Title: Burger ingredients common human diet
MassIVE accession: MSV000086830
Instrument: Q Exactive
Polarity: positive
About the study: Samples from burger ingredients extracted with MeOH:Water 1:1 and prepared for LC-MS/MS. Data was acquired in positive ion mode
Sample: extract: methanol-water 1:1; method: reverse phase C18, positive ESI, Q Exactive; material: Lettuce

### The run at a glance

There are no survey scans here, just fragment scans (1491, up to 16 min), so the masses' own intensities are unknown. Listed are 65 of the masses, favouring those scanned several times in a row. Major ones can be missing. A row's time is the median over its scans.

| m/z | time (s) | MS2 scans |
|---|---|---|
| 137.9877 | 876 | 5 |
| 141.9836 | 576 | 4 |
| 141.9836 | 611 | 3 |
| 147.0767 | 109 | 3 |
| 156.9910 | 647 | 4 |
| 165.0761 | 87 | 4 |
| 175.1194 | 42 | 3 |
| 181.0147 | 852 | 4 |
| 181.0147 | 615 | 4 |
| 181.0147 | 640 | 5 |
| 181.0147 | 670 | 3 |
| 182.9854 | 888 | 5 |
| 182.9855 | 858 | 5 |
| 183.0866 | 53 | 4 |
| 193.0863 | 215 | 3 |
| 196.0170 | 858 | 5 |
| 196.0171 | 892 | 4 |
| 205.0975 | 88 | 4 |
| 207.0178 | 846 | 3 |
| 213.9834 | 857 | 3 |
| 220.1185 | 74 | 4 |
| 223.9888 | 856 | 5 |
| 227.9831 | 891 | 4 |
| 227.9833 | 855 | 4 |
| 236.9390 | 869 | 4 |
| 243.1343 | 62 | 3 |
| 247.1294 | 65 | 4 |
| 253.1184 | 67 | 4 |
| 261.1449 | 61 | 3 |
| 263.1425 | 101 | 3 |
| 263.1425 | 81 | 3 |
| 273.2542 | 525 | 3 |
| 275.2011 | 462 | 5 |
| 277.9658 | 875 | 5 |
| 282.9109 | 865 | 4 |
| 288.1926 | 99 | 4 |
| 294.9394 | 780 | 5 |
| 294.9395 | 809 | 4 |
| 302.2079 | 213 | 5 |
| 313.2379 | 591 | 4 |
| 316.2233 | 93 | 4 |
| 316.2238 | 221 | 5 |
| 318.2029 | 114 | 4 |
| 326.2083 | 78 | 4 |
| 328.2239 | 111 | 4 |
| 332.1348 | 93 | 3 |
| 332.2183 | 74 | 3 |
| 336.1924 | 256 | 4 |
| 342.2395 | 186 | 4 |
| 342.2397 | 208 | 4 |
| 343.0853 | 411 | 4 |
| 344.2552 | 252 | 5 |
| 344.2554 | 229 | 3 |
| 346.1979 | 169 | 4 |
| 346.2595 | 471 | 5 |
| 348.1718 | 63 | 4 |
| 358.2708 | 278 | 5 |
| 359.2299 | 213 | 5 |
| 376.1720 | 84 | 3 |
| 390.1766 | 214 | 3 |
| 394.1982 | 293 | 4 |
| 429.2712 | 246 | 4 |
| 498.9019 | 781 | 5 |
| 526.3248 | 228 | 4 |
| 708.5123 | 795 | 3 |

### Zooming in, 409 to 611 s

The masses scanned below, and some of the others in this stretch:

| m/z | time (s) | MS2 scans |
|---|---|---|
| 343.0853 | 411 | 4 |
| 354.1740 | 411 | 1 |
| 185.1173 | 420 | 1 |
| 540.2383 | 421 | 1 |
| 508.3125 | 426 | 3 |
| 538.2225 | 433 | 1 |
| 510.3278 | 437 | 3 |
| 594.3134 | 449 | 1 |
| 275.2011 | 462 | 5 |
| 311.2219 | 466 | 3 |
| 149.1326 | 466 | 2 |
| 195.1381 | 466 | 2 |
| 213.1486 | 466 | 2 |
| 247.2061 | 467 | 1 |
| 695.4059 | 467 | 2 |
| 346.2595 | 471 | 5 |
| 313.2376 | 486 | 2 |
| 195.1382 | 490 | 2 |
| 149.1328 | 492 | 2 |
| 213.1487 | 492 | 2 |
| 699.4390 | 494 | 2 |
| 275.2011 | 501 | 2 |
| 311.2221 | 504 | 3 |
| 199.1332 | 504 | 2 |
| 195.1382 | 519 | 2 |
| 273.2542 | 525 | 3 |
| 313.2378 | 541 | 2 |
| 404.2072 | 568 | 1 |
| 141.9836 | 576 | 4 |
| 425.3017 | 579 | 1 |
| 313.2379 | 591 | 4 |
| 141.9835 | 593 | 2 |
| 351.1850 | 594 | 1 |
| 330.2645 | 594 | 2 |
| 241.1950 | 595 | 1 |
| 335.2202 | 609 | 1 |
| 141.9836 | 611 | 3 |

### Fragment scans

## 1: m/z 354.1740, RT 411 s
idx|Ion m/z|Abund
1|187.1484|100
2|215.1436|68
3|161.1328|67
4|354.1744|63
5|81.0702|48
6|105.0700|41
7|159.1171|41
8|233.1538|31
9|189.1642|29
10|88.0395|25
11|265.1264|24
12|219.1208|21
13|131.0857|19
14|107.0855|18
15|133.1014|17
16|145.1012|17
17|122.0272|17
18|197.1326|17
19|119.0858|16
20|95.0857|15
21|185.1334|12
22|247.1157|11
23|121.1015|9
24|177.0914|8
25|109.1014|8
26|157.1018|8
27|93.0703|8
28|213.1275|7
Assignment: Likely formula C18H27NO4S ([M+H]+, ion C18H28NO4S+). Class: Prenol lipids.
Fragment ions: m/z 81.0702 C6H9+; m/z 88.0395 C3H6NO2+; m/z 93.0703 C7H9+; m/z 95.0857 C7H11+; m/z 105.0700 C8H9+; m/z 107.0855 C8H11+; m/z 109.1014 C8H13+; m/z 119.0858 C9H11+; m/z 121.1015 C9H13+; m/z 122.0272 C3H8NO2S+; m/z 131.0857 C10H11+; m/z 133.1014 C10H13+; m/z 145.1012 C11H13+; m/z 157.1018 C12H13+; m/z 159.1171 C12H15+; m/z 161.1328 C12H17+; m/z 177.0914 C11H13O2+; m/z 185.1334 C14H17+; m/z 187.1484 C14H19+; m/z 189.1642 C14H21+; m/z 197.1326 C15H17+; m/z 213.1275 C15H17O+; m/z 215.1436 C15H19O+; m/z 219.1208 C14H19S+; m/z 233.1538 C15H21O2+; m/z 247.1157 C15H19OS+; m/z 265.1264 C15H21O2S+ (C3H7NO2 lost); m/z 354.1744 C18H28NO4S+ (precursor)

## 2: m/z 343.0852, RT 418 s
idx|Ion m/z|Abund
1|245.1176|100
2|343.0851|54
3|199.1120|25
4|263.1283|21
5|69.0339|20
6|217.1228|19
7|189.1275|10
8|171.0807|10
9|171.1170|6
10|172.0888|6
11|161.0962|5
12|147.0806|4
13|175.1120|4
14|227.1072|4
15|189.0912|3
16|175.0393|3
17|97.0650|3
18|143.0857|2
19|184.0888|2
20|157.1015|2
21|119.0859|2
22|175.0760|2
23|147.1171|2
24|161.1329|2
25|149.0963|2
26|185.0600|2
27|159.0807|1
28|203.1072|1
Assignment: Likely formula C15H18O7S ([M+H]+, ion C15H19O7S+).
Fragment ions: m/z 69.0339 C4H5O+; m/z 147.0806 C10H11O+; m/z 161.0962 C11H13O+; m/z 171.0807 C12H11O+; m/z 171.1170 C13H15+; m/z 189.1275 C13H17O+; m/z 199.1120 C14H15O+; m/z 217.1228 C14H17O2+; m/z 245.1176 C15H17O3+ (H2O4S lost); m/z 263.1283 C15H19O4+ (SO3 lost); m/z 343.0851 C15H19O7S+ (precursor)
Possible structures for C15H18O7S [M+H]+ (probability): 8-deacetylmatricarin-8-sulfate, CC1=CC(=O)C2=C(C)CC(OS(=O)(=O)O)C3C(C)C(=O)OC3C12 0.14; none of these 0.86

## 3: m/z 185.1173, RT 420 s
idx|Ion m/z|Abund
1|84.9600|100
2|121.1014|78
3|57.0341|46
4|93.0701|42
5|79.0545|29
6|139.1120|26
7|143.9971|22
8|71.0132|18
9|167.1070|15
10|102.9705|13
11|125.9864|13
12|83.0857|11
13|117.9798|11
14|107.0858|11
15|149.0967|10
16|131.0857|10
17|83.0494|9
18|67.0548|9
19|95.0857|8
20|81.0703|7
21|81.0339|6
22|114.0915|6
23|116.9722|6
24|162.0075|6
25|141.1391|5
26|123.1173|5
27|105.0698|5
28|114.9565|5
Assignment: Likely formula C10H16O3 ([M+H]+, ion C10H17O3+).
Fragment ions: m/z 57.0341 C3H5O+; m/z 67.0548 C5H7+; m/z 71.0132 C3H3O2+; m/z 79.0545 C6H7+; m/z 81.0339 C5H5O+; m/z 81.0703 C6H9+; m/z 83.0494 C5H7O+; m/z 83.0857 C6H11+; m/z 93.0701 C7H9+ (C3H8O3 lost); m/z 95.0857 C7H11+ (C3H6O3 lost); m/z 105.0698 C8H9+; m/z 107.0858 C8H11+ (C2H6O3 lost); m/z 121.1014 C9H13+ (CH2O2 + H2O lost); m/z 123.1173 C9H15+ (CH2O3 lost); m/z 131.0857 C10H11+ (3 H2O lost); m/z 139.1120 C9H15O+ (CH2O2 lost); m/z 149.0967 C10H13O+ (2 H2O lost); m/z 167.1070 C10H15O2+ (H2O lost)

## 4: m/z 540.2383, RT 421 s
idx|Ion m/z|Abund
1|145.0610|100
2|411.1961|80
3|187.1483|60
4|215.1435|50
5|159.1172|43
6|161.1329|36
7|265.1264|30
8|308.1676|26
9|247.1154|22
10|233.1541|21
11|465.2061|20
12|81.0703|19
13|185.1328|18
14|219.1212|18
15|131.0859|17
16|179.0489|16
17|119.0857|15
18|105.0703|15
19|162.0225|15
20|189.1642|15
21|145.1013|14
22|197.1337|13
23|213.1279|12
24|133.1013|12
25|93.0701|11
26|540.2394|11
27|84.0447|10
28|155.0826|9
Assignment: Level 3: C25H37N3O8S | [M+H]+ | Inunolide-Glutathione or isomer | CC1=CCC2C(CC(C)=CCC1)OC(=O)C2CSCC(NC(=O)CCC(N)C(=O)O)C(=O)NCC(=O)O.
Fragment ions: m/z 81.0703 C6H9+; m/z 84.0447 C4H6NO+; m/z 93.0701 C7H9+; m/z 105.0703 C8H9+; m/z 119.0857 C9H11+; m/z 131.0859 C10H11+; m/z 145.0610 C5H9N2O3+; m/z 145.1013 C11H13+; m/z 159.1172 C12H15+; m/z 161.1329 C12H17+; m/z 162.0225 C5H8NO3S+; m/z 185.1328 C14H17+; m/z 187.1483 C14H19+; m/z 189.1642 C14H21+; m/z 197.1337 C15H17+; m/z 215.1435 C15H19O+; m/z 219.1212 C14H19S+; m/z 247.1154 C15H19OS+; m/z 265.1264 C15H21O2S+; m/z 308.1676 C17H26NO2S+; m/z 411.1961 C20H31N2O5S+; m/z 465.2061 C23H33N2O6S+ (C2H5NO2 lost); m/z 540.2394 C25H38N3O8S+ (precursor)

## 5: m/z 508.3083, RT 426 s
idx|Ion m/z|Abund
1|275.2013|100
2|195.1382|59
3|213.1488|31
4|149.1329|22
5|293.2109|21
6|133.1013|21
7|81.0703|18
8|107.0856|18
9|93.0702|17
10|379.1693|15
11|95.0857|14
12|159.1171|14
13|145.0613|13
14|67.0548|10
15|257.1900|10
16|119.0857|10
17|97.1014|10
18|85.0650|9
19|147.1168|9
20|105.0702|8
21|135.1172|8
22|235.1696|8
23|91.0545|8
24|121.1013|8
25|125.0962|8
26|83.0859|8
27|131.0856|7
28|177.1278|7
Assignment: Ranked ion formulas (unconfirmed): C31H42NO5+ 0.14. Small ions: 159.1171 C12H15+, 149.1329 C11H17+, 147.1168 C11H15+, 145.0613 C5H9N2O3+, 135.1172 C10H15+, 133.1013 C10H13+, 131.0856 C10H11+, 125.0962 C8H13O+, 121.1013 C9H13+, 119.0857 C9H11+, 107.0856 C8H11+, 105.0702 C8H9+, 97.1014 C7H13+, 95.0857 C7H11+, 93.0702 C7H9+, 91.0545 C7H7+, 85.0650 C5H9O+, 83.0859 C6H11+, 81.0703 C6H9+, 67.0548 C5H7+.

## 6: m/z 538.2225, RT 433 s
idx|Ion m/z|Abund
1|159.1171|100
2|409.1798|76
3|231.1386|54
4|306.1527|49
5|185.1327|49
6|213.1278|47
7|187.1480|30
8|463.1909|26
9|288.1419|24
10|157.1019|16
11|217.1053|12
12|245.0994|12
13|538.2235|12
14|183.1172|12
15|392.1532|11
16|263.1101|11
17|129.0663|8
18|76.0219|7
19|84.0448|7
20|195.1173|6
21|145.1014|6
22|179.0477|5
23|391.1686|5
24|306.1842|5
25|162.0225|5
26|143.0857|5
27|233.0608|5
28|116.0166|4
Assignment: Level 2: C25H35N3O8S | [M+H]+ | C=C1CCC2C(CSCC(NC(=O)CCC(N)C(=O)O)C(=O)NCC(=O)O)C(=O)OC2C2C(=C)CCC12.
Fragment ions: m/z 76.0219 C2H6NS+; m/z 84.0448 C4H6NO+; m/z 129.0663 C5H9N2O2+; m/z 143.0857 C11H11+; m/z 145.1014 C11H13+; m/z 157.1019 C12H13+; m/z 159.1171 C12H15+; m/z 162.0225 C5H8NO3S+; m/z 183.1172 C14H15+; m/z 185.1327 C14H17+; m/z 187.1480 C14H19+; m/z 213.1278 C15H17O+; m/z 217.1053 C14H17S+; m/z 231.1386 C15H19O2+ (*CC1C(=O)OC2C1CCC(=C)C1CCC(=C)C12); m/z 245.0994 C15H17OS+; m/z 263.1101 C15H19O2S+ (*SCC1C(=O)OC2C1CCC(=C)C1CCC(=C)C12); m/z 288.1419 C17H22NOS+; m/z 306.1527 C17H24NO2S+; m/z 391.1686 C20H27N2O4S+; m/z 392.1532 C20H26NO5S+; m/z 409.1798 C20H29N2O5S+; m/z 463.1909 C23H31N2O6S+ (C2H5NO2 lost); m/z 538.2235 C25H36N3O8S+ (precursor)

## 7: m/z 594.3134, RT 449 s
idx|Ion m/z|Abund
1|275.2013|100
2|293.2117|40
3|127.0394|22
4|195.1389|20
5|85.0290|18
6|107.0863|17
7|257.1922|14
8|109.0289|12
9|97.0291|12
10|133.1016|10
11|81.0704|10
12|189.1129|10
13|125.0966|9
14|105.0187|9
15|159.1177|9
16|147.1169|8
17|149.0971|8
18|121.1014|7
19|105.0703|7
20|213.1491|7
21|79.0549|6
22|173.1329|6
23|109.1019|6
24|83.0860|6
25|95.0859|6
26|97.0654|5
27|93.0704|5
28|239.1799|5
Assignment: Likely formula C27H44O13 ([M+NH4]+, ion C27H48NO13+).
Fragment ions: m/z 79.0549 C6H7+; m/z 81.0704 C6H9+; m/z 83.0860 C6H11+; m/z 85.0290 C4H5O2+; m/z 93.0704 C7H9+; m/z 95.0859 C7H11+; m/z 97.0291 C5H5O2+; m/z 97.0654 C6H9O+; m/z 105.0187 C3H5O4+; m/z 105.0703 C8H9+; m/z 107.0863 C8H11+; m/z 109.0289 C6H5O2+; m/z 109.1019 C8H13+; m/z 121.1014 C9H13+; m/z 125.0966 C8H13O+; m/z 127.0394 C6H7O3+; m/z 133.1016 C10H13+; m/z 147.1169 C11H15+; m/z 149.0971 C10H13O+; m/z 159.1177 C12H15+; m/z 173.1329 C13H17+; m/z 189.1129 C9H17O4+; m/z 195.1389 C12H19O2+; m/z 213.1491 C12H21O3+; m/z 239.1799 C18H23+; m/z 275.2013 C18H27O2+; m/z 293.2117 C18H29O3+

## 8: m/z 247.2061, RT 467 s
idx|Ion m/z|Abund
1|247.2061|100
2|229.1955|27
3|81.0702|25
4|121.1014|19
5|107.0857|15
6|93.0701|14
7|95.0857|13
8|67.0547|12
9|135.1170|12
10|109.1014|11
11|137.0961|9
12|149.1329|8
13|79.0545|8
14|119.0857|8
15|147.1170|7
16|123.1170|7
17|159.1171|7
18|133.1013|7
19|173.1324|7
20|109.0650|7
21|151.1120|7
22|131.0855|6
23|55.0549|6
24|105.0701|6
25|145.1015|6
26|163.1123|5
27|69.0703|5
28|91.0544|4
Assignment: Composition C17H27O+; not identified further.
Fragment ions: m/z 55.0549 C4H7+; m/z 67.0547 C5H7+; m/z 69.0703 C5H9+; m/z 79.0545 C6H7+; m/z 81.0702 C6H9+; m/z 91.0544 C7H7+; m/z 93.0701 C7H9+; m/z 95.0857 C7H11+; m/z 105.0701 C8H9+; m/z 107.0857 C8H11+; m/z 109.0650 C7H9O+; m/z 109.1014 C8H13+; m/z 119.0857 C9H11+; m/z 121.1014 C9H13+; m/z 123.1170 C9H15+; m/z 131.0855 C10H11+; m/z 133.1013 C10H13+; m/z 135.1170 C10H15+; m/z 137.0961 C9H13O+; m/z 145.1015 C11H13+; m/z 147.1170 C11H15+; m/z 149.1329 C11H17+ (C6H10O lost); m/z 151.1120 C10H15O+ (C7H12 lost); m/z 159.1171 C12H15+ (C5H12O lost); m/z 163.1123 C11H15O+ (C6H12 lost); m/z 173.1324 C13H17+ (C4H10O lost); m/z 229.1955 C17H25+ (H2O lost); m/z 247.2061 C17H27O+ (precursor)

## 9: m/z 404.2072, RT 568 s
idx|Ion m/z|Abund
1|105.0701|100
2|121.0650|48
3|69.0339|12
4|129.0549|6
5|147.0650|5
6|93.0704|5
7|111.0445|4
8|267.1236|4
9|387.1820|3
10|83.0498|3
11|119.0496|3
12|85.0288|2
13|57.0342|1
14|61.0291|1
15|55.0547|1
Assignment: Likely formula C22H26O6 ([M+NH4]+, ion C22H30NO6+).
Fragment ions: m/z 69.0339 C4H5O+; m/z 93.0704 C7H9+; m/z 105.0701 C8H9+; m/z 111.0445 C6H7O2+; m/z 121.0650 C8H9O+; m/z 129.0549 C6H9O3+; m/z 147.0650 C6H11O4+; m/z 267.1236 C14H19O5+
Possible structures for C22H26O6 [M+NH4]+ (probability): Cc1ccc(C2OC3COC(c4ccc(C)cc4)OC3C(C(O)CO)O2)cc1 0.47; Cc1ccc(C2OCC(C(O)C(O)C3COC(c4ccc(C)cc4)O3)O2)cc1 0.09; Cc1ccccc1C1OC2COC(c3ccccc3C)OC2C(C(O)CO)O1 0.04; Cc1ccc(C2OCC(C3OC(c4ccc(C)cc4)OC3C(O)CO)O2)cc1 0.03; none of these 0.37

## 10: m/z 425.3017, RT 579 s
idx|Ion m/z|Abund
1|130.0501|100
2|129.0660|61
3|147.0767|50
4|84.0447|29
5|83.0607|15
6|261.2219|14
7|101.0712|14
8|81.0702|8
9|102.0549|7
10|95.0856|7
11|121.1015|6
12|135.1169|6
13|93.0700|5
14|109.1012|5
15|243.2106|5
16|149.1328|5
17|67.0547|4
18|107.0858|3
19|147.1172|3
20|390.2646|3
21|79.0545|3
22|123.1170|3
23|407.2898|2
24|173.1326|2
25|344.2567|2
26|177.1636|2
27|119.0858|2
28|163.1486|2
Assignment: Likely formula C23H40N2O5 ([M+H]+, ion C23H41N2O5+). Class: Carboxylic acids and derivatives.
Fragment ions: m/z 81.0702 C6H9+; m/z 83.0607 C4H7N2+; m/z 84.0447 C4H6NO+; m/z 93.0700 C7H9+; m/z 95.0856 C7H11+; m/z 101.0712 C4H9N2O+; m/z 102.0549 C4H8NO2+; m/z 109.1012 C8H13+; m/z 121.1015 C9H13+; m/z 129.0660 C5H9N2O2+; m/z 130.0501 C5H8NO3+; m/z 135.1169 C10H15+; m/z 147.0767 C5H11N2O3+; m/z 149.1328 C11H17+; m/z 243.2106 C18H27+; m/z 261.2219 C18H29O+

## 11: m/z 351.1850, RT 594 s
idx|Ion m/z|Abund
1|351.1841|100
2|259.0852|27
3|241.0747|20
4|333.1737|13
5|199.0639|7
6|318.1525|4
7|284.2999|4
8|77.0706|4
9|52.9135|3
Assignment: Precursor loses H2O to 333.1737. Small ions: 77.0706 C2H9N2O+.

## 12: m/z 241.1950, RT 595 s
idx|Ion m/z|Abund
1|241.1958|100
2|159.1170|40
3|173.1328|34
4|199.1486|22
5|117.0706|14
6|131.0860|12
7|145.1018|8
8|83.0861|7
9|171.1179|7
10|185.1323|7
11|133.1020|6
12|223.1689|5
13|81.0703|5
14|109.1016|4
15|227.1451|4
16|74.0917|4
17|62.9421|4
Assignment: Composition C18H25+; not identified further.
Fragment ions: m/z 81.0703 C6H9+; m/z 83.0861 C6H11+; m/z 109.1016 C8H13+; m/z 117.0706 C9H9+; m/z 131.0860 C10H11+; m/z 133.1020 C10H13+; m/z 145.1018 C11H13+ (C7H12 lost); m/z 159.1170 C12H15+ (C6H10 lost); m/z 171.1179 C13H15+ (C5H10 lost); m/z 173.1328 C13H17+ (C5H8 lost); m/z 185.1323 C14H17+ (C4H8 lost); m/z 199.1486 C15H19+ (C3H6 lost); m/z 241.1958 C18H25+ (precursor)
Possible structures (probability): CC(C)c1ccc2c(c1)CCC1C(O)CCCC21C as [M+H-H2O]+ 0.45; CC(C)c1ccc2c(c1)C=CC1CCCCC21C as [M+H]+ 0.03; none of these 0.52

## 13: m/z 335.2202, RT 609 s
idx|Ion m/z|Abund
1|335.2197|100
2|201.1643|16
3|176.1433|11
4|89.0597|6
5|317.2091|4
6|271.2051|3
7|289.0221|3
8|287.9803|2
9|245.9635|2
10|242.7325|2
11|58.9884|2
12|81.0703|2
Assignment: Composition C18H32NaO4+; not identified further. Another ion of the same compound would help confirm this.
Fragment ions: m/z 81.0703 C6H9+; m/z 201.1643 C15H21+; m/z 317.2091 C18H30NaO3+ (H2O lost); m/z 335.2197 C18H32NaO4+ (precursor)

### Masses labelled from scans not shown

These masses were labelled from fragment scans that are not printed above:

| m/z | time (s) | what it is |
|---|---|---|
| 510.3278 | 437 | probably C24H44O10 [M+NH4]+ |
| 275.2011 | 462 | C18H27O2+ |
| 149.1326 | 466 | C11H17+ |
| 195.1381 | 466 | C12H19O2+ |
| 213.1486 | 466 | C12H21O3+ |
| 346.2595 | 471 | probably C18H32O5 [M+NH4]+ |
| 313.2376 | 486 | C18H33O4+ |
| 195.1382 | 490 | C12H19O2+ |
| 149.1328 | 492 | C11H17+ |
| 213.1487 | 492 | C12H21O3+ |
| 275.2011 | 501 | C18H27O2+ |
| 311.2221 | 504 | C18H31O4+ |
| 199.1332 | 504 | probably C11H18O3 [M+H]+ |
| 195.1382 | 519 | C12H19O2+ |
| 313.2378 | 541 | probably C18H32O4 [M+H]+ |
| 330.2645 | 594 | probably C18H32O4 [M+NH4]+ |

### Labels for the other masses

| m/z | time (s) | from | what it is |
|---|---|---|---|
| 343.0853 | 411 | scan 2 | probably C15H18O7S [M+H]+ |
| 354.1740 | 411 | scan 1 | probably C18H27NO4S [M+H]+ |
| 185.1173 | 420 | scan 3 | probably C10H16O3 [M+H]+ |
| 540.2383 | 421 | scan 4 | tentatively Inunolide-Glutathione or an isomer, C25H37N3O8S [M+H]+ |
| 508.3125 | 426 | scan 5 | unknown |
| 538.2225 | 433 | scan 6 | putatively C=C1CCC2C(CSCC(NC(=O)CCC(N)C(=O)O)C(=O)NCC(=O)O)C(=O)OC2C2C(=C)CCC12, C25H35N3O8S [M+H]+ |
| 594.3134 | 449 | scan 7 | probably C27H44O13 [M+NH4]+ |
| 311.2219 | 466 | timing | probably [M+H-H2O]+ of the molecule that gives 346.2595 (C18H32O5) |
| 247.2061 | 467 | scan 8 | C17H27O+ |
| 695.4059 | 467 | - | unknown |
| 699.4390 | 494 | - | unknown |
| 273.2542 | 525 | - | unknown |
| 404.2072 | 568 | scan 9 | probably C22H26O6 [M+NH4]+ |
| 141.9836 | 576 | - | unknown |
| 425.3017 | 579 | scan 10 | probably C23H40N2O5 [M+H]+ |
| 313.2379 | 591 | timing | probably [M+H]+ of the molecule that gives 330.2645 (C18H32O4) |
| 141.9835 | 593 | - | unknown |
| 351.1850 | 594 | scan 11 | unknown |
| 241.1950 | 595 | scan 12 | C18H25+ |
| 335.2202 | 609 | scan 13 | probably C18H32NaO4+ |
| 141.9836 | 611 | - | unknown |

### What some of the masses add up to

- At 471 s, 2 masses probably come from one molecule, C18H32O5: 346.2595 [M+NH4]+ and 311.2219 [M+H-H2O]+.
- At 594 s, 2 masses probably come from one molecule, C18H32O4: 330.2645 [M+NH4]+ and 313.2379 [M+H]+.